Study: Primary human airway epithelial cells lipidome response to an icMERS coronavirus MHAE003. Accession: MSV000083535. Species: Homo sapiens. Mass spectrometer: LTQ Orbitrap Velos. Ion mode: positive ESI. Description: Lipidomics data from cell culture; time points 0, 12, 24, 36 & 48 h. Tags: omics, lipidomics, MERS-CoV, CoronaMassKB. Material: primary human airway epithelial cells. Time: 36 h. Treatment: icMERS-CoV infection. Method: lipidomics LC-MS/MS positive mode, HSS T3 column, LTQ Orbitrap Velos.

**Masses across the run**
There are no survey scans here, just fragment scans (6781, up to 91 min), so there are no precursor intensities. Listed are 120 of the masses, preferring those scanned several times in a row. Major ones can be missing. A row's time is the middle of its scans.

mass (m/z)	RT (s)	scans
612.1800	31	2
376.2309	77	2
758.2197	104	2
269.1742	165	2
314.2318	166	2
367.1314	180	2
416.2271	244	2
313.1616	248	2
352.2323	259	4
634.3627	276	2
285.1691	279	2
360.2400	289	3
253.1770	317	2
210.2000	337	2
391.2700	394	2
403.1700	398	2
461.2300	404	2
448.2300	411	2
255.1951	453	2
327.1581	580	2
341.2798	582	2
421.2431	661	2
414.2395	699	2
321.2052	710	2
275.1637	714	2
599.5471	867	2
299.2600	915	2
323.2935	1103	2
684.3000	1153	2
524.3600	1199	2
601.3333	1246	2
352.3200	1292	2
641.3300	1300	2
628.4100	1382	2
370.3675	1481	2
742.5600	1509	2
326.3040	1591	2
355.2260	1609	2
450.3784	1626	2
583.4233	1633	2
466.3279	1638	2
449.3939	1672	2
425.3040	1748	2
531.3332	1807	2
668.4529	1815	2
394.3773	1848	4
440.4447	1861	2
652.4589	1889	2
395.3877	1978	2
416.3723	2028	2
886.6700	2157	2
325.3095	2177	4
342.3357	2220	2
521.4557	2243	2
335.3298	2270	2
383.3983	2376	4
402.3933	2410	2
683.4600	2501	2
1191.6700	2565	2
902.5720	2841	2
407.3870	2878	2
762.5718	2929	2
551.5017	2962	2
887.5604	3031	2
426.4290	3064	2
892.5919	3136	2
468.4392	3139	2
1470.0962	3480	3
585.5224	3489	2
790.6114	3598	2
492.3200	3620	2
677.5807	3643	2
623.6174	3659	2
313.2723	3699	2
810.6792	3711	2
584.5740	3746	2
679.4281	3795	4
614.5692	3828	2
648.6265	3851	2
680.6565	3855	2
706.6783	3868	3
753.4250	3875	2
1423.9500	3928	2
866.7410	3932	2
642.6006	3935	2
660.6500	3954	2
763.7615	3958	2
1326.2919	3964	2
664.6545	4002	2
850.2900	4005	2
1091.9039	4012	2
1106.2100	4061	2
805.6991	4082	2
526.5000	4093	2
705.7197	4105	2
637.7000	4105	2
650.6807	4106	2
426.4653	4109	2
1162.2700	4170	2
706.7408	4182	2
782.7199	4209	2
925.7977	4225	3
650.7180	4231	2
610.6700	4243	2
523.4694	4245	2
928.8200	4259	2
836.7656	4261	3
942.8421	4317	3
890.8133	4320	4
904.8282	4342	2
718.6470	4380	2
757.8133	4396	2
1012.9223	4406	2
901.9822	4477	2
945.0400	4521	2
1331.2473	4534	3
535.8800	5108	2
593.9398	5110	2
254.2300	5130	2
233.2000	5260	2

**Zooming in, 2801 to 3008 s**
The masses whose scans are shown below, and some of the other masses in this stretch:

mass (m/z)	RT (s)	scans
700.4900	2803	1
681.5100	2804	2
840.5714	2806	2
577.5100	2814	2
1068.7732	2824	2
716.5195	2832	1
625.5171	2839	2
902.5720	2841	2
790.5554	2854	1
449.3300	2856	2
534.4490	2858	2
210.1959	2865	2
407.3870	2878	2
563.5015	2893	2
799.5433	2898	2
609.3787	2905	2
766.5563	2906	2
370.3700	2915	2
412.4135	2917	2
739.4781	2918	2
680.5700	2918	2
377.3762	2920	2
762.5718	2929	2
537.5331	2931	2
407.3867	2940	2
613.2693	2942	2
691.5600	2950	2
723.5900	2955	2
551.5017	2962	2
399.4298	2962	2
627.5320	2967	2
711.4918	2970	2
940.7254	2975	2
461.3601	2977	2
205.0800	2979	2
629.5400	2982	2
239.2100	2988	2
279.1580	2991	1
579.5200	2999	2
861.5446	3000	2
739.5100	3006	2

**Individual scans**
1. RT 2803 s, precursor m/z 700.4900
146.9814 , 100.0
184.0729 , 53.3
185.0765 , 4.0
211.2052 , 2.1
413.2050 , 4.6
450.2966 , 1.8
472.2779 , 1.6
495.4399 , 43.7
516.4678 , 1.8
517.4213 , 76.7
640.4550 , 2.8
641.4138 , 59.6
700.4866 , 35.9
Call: Level 3: C36H72NO8P | [M+Na]+ | PC 28:0 or isomer. (phosphatidylcholine).
Peak assignments:
  146.9814: C2H5NaO4P+
  211.2052: C14H27O+
  413.2050: C19H35NaO6P+
  472.2779: C22H44NNaO6P+
  641.4138: C33H63NaO8P+ loss of C3H9N
  700.4866: C36H72NNaO8P+ (precursor)

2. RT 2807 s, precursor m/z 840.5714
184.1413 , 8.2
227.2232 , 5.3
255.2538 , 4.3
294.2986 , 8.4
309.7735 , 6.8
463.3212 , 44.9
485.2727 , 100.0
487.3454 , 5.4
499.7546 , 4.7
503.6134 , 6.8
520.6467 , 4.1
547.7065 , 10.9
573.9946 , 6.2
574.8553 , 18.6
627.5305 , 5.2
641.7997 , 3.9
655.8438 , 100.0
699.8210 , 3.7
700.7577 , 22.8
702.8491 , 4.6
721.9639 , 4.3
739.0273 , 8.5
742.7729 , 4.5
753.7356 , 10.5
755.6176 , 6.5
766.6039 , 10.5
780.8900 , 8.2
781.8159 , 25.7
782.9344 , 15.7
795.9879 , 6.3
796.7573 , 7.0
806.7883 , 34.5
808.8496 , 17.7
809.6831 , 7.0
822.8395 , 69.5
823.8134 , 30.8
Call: Best ion formula, uncertain: C46H83NO10P+. Much of the strong signal is not assigned to this ion.

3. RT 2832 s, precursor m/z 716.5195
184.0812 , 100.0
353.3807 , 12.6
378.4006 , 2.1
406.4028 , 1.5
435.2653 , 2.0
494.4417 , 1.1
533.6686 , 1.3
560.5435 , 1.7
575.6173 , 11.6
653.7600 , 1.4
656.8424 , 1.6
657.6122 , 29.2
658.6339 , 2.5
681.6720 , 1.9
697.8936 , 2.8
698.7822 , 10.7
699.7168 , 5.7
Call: Best ion formula, uncertain: C39H75NO8P+.

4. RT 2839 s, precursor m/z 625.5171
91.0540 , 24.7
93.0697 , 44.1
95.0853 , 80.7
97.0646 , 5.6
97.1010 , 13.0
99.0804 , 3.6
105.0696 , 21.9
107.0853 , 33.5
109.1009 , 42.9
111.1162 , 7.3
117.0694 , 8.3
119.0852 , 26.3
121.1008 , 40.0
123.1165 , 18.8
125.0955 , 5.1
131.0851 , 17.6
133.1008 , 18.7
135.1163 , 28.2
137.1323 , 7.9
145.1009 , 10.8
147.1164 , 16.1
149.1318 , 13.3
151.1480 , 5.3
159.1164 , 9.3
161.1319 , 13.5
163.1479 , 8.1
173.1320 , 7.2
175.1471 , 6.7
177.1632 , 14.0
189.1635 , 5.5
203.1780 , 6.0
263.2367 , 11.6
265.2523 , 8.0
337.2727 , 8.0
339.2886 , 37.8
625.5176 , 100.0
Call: Likely formula C41H70O5 ([M+H-H2O]+, ion C41H69O4+). Confidence 0.96. Class: Glycerolipids.
Peak assignments:
  91.0540: C7H7+
  93.0697: C7H9+
  95.0853: C7H11+
  97.0646: C6H9O+
  97.1010: C7H13+
  99.0804: C6H11O+
  105.0696: C8H9+
  107.0853: C8H11+
  109.1009: C8H13+
  111.1162: C8H15+
  117.0694: C9H9+
  119.0852: C9H11+
  121.1008: C9H13+
  123.1165: C9H15+
  125.0955: C8H13O+
  131.0851: C10H11+
  133.1008: C10H13+
  135.1163: C10H15+
  137.1323: C10H17+
  145.1009: C11H13+
  147.1164: C11H15+
  149.1318: C11H17+
  151.1480: C11H19+
  159.1164: C12H15+
  161.1319: C12H17+
  163.1479: C12H19+
  173.1320: C13H17+
  175.1471: C13H19+
  177.1632: C13H21+
  189.1635: C14H21+
  203.1780: C15H23+
  263.2367: C18H31O+
  265.2523: C18H33O+
  337.2727: C21H37O3+
  339.2886: C21H39O3+
  625.5176: C41H69O4+ (precursor)

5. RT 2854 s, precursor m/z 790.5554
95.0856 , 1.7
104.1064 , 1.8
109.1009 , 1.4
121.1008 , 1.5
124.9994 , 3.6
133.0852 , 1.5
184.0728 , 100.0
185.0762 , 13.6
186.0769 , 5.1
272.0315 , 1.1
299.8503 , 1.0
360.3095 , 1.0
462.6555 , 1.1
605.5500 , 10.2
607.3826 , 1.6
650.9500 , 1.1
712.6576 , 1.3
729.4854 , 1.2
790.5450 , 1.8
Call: Likely formula C42H80NO10P ([M+H]+, ion C42H81NO10P+). Confidence 0.92. Class: Glycerophospholipids.
Peak assignments:
  184.0728: C5H15NO4P+
  605.5500: C39H73O4+

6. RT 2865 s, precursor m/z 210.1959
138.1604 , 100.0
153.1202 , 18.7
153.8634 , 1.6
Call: The ion is C12H24N3+. A better scan would help confirm this. Much of the strong signal is not assigned to this ion.

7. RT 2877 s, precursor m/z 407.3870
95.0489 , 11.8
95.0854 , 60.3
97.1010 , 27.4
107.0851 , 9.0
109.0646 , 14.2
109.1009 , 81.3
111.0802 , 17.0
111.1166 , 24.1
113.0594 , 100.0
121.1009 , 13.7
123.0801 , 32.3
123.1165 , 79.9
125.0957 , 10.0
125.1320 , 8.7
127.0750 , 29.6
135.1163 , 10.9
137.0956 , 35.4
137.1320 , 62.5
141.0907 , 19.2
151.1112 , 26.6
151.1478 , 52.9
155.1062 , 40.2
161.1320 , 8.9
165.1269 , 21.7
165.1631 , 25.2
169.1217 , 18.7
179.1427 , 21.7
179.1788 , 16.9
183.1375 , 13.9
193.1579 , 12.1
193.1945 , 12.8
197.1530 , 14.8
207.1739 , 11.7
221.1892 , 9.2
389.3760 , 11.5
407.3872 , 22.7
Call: The ion is C27H51O2+. Confidence 0.94.
Peak assignments:
  95.0489: C6H7O+
  95.0854: C7H11+
  97.1010: C7H13+
  107.0851: C8H11+
  109.0646: C7H9O+
  109.1009: C8H13+
  111.0802: C7H11O+
  111.1166: C8H15+
  113.0594: C6H9O2+
  121.1009: C9H13+
  123.0801: C8H11O+
  123.1165: C9H15+
  125.0957: C8H13O+
  125.1320: C9H17+
  127.0750: C7H11O2+
  135.1163: C10H15+
  137.0956: C9H13O+
  137.1320: C10H17+
  141.0907: C8H13O2+
  151.1112: C10H15O+
  151.1478: C11H19+
  155.1062: C9H15O2+
  161.1320: C12H17+
  165.1269: C11H17O+
  165.1631: C12H21+
  169.1217: C10H17O2+
  179.1427: C12H19O+
  179.1788: C13H23+
  183.1375: C11H19O2+
  193.1579: C13H21O+
  193.1945: C14H25+
  197.1530: C12H21O2+
  207.1739: C14H23O+
  221.1892: C15H25O+
  389.3760: C27H49O+ loss of H2O
  407.3872: C27H51O2+ (precursor)

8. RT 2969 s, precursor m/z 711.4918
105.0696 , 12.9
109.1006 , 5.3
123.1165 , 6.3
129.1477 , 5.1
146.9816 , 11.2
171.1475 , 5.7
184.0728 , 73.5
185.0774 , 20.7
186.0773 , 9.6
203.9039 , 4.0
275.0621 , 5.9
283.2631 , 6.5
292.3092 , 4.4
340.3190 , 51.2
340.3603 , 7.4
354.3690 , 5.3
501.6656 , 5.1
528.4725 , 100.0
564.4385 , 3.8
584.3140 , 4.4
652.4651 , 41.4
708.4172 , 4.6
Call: By mass alone: 123.1165 C9H15+, 109.1006 C8H13+, 105.0696 C8H9+.

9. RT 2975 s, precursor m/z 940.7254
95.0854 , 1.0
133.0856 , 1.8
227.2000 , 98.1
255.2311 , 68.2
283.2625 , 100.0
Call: Tentatively CCCCCCCCCCCCCCCC(=O)OCCOCCOCCOCCOCCOCCOCCOCCOCCOCCOCCOC(=O)CCCCCCCCCCC or a related isomer (C50H98O14, [M+NH4]+). Confidence 0.63. Class: Glycerolipids.
Peak assignments:
  227.2000: C14H27O2+
  255.2311: C16H31O2+
  283.2625: C18H35O2+

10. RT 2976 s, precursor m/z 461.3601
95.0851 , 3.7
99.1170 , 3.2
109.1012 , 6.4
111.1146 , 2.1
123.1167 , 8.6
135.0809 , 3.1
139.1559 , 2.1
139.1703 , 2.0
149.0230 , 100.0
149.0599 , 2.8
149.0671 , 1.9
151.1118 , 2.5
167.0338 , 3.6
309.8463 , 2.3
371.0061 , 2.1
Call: Likely formula C29H48O4 ([M+H]+, ion C29H49O4+). Confidence 0.94. Class: Benzene and substituted derivatives.
Candidates for C29H48O4 [M+H]+, with the chance of each:
  0.25 1-O-decyl 2-O-undecyl benzene-1,2-dicarboxylate, CCCCCCCCCCCOC(=O)c1ccccc1C(=O)OCCCCCCCCCC
  0.04 CCCCCCCCCCCCCCOC(=O)c1ccccc1C(=O)OC(C(C)C)C(C)C
  0.03 2-O-heptan-2-yl 1-O-tetradecyl benzene-1,2-dicarboxylate, CCCCCCCCCCCCCCOC(=O)c1ccccc1C(=O)OC(C)CCCCC
  0.03 1-O-decyl 2-O-(9-methyldecyl) benzene-1,2-dicarboxylate, CCCCCCCCCCOC(=O)c1ccccc1C(=O)OCCCCCCCCC(C)C
  0.65 none of these
Peak assignments:
  109.1012: C8H13+
  123.1167: C9H15+
  149.0230: C8H5O3+

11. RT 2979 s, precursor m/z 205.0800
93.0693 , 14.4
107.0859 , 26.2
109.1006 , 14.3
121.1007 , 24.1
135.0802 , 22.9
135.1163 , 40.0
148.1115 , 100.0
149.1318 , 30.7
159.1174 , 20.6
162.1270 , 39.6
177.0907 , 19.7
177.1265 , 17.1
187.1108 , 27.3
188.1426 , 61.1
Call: By mass alone: 93.0693 C7H9+.

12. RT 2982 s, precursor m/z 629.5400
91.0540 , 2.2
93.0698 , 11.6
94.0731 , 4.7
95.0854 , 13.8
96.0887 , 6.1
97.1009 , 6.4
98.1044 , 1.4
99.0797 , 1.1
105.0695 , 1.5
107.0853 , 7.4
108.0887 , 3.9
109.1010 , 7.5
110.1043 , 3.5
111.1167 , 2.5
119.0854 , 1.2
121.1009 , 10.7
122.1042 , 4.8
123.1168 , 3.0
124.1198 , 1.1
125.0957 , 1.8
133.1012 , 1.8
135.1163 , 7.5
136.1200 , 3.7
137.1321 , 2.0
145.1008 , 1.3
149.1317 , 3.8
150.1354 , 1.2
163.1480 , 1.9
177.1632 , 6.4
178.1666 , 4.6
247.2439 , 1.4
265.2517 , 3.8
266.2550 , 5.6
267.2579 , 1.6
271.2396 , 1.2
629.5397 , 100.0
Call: By mass alone: 163.1480 C12H19+, 149.1317 C11H17+, 145.1008 C11H13+, 137.1321 C10H17+, 135.1163 C10H15+, 133.1012 C10H13+, 123.1168 C9H15+, 121.1009 C9H13+, 119.0854 C9H11+, 111.1167 C8H15+, 109.1010 C8H13+, 107.0853 C8H11+, 105.0695 C8H9+, 97.1009 C7H13+, 95.0854 C7H11+, 93.0698 C7H9+, 91.0540 C7H7+. Often a marker: 91.0540 (benzyl or tropylium); isomers are possible.

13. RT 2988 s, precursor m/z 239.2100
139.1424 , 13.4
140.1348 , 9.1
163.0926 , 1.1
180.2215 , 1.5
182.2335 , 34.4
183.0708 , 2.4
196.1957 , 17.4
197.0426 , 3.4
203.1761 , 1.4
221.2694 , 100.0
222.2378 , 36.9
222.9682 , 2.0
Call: The ion is C14H27N2O+. A better scan would help confirm this. Much of the strong signal is not assigned to this ion.

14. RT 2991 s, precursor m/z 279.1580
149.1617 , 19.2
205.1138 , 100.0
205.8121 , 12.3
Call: Best ion formula, uncertain: C16H23O4+. Much of the strong signal is not assigned to this ion.

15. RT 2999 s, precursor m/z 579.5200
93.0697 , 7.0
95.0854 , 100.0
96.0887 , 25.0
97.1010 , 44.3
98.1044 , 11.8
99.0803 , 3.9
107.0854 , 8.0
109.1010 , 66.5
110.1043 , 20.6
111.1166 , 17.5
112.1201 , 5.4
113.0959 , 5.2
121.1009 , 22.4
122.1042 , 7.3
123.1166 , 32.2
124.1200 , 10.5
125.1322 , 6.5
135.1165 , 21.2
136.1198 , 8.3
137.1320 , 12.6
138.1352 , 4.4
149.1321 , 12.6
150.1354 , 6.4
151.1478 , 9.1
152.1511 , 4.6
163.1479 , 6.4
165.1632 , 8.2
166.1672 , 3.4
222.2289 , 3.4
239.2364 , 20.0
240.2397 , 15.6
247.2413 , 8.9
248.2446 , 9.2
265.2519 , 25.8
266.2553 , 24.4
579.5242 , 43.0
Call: By mass alone: 165.1632 C12H21+, 163.1479 C12H19+, 151.1478 C11H19+, 149.1321 C11H17+, 137.1320 C10H17+, 135.1165 C10H15+, 125.1322 C9H17+, 123.1166 C9H15+, 121.1009 C9H13+, 111.1166 C8H15+, 109.1010 C8H13+, 107.0854 C8H11+, 97.1010 C7H13+, 95.0854 C7H11+, 93.0697 C7H9+.

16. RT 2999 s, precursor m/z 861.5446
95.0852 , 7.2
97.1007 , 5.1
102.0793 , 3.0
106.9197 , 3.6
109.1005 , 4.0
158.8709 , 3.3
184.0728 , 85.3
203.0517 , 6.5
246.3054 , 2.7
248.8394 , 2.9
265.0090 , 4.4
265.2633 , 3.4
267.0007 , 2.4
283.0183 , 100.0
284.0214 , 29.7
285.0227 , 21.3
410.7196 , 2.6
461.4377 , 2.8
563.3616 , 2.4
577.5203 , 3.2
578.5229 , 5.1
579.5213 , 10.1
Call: By mass alone: 97.1007 C7H13+, 95.0852 C7H11+.

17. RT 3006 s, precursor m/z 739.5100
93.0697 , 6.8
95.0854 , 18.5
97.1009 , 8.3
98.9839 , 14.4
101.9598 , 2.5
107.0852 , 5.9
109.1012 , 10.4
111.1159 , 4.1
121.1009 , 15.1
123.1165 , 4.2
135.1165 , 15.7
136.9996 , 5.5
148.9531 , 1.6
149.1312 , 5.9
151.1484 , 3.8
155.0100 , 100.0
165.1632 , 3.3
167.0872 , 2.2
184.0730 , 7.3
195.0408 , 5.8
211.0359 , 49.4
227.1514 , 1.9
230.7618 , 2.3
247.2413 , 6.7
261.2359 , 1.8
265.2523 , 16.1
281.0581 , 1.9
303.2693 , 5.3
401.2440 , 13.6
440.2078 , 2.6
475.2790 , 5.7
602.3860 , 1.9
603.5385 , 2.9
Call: By mass alone: 135.1165 C10H15+, 121.1009 C9H13+, 109.1012 C8H13+, 107.0852 C8H11+, 97.1009 C7H13+, 95.0854 C7H11+, 93.0697 C7H9+. Formula candidates: C38H76O11P+ 0.18; C43H72NaO8+ 0.09.

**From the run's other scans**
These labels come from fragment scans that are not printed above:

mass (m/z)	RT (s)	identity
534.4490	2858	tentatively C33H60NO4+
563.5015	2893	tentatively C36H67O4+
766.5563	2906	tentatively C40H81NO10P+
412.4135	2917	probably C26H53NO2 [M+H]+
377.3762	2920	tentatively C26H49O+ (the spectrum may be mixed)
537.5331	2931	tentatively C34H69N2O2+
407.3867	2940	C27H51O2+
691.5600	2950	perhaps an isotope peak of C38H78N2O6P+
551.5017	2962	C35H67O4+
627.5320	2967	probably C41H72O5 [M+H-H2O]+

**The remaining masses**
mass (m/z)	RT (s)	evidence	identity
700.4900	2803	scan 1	tentatively PC 28:0 or an isomer, C36H72NO8P [M+Na]+
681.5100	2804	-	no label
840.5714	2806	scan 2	tentatively C46H83NO10P+ (the spectrum may be mixed)
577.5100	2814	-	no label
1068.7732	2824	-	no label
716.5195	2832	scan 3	tentatively C39H75NO8P+
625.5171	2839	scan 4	probably C41H70O5 [M+H-H2O]+
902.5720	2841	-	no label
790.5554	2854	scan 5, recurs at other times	probably C42H80NO10P [M+H]+ (perhaps background, or a peak's tail)
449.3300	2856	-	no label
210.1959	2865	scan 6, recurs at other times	probably C12H24N3+ (the spectrum may be mixed) (perhaps background, or a peak's tail)
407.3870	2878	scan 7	C27H51O2+
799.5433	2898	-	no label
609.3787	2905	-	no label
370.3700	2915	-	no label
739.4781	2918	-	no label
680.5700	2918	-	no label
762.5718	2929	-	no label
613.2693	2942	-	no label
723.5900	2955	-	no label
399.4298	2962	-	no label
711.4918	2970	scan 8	no label
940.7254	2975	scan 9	tentatively CCCCCCCCCCCCCCCC(=O)OCCOCCOCCOCCOCCOCCOCCOCCOCCOCCOCCOC(=O)CCCCCCCCCCC or an isomer, C50H98O14 [M+NH4]+, usually a lab contaminant
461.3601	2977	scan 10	probably C29H48O4 [M+H]+
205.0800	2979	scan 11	no label
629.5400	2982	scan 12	no label
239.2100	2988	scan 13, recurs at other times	probably C14H27N2O+ (the spectrum may be mixed) (perhaps background, or a peak's tail)
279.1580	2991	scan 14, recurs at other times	tentatively C16H23O4+ (the spectrum may be mixed) (perhaps background, or a peak's tail)
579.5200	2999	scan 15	no label
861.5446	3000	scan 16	no label
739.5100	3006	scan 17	no label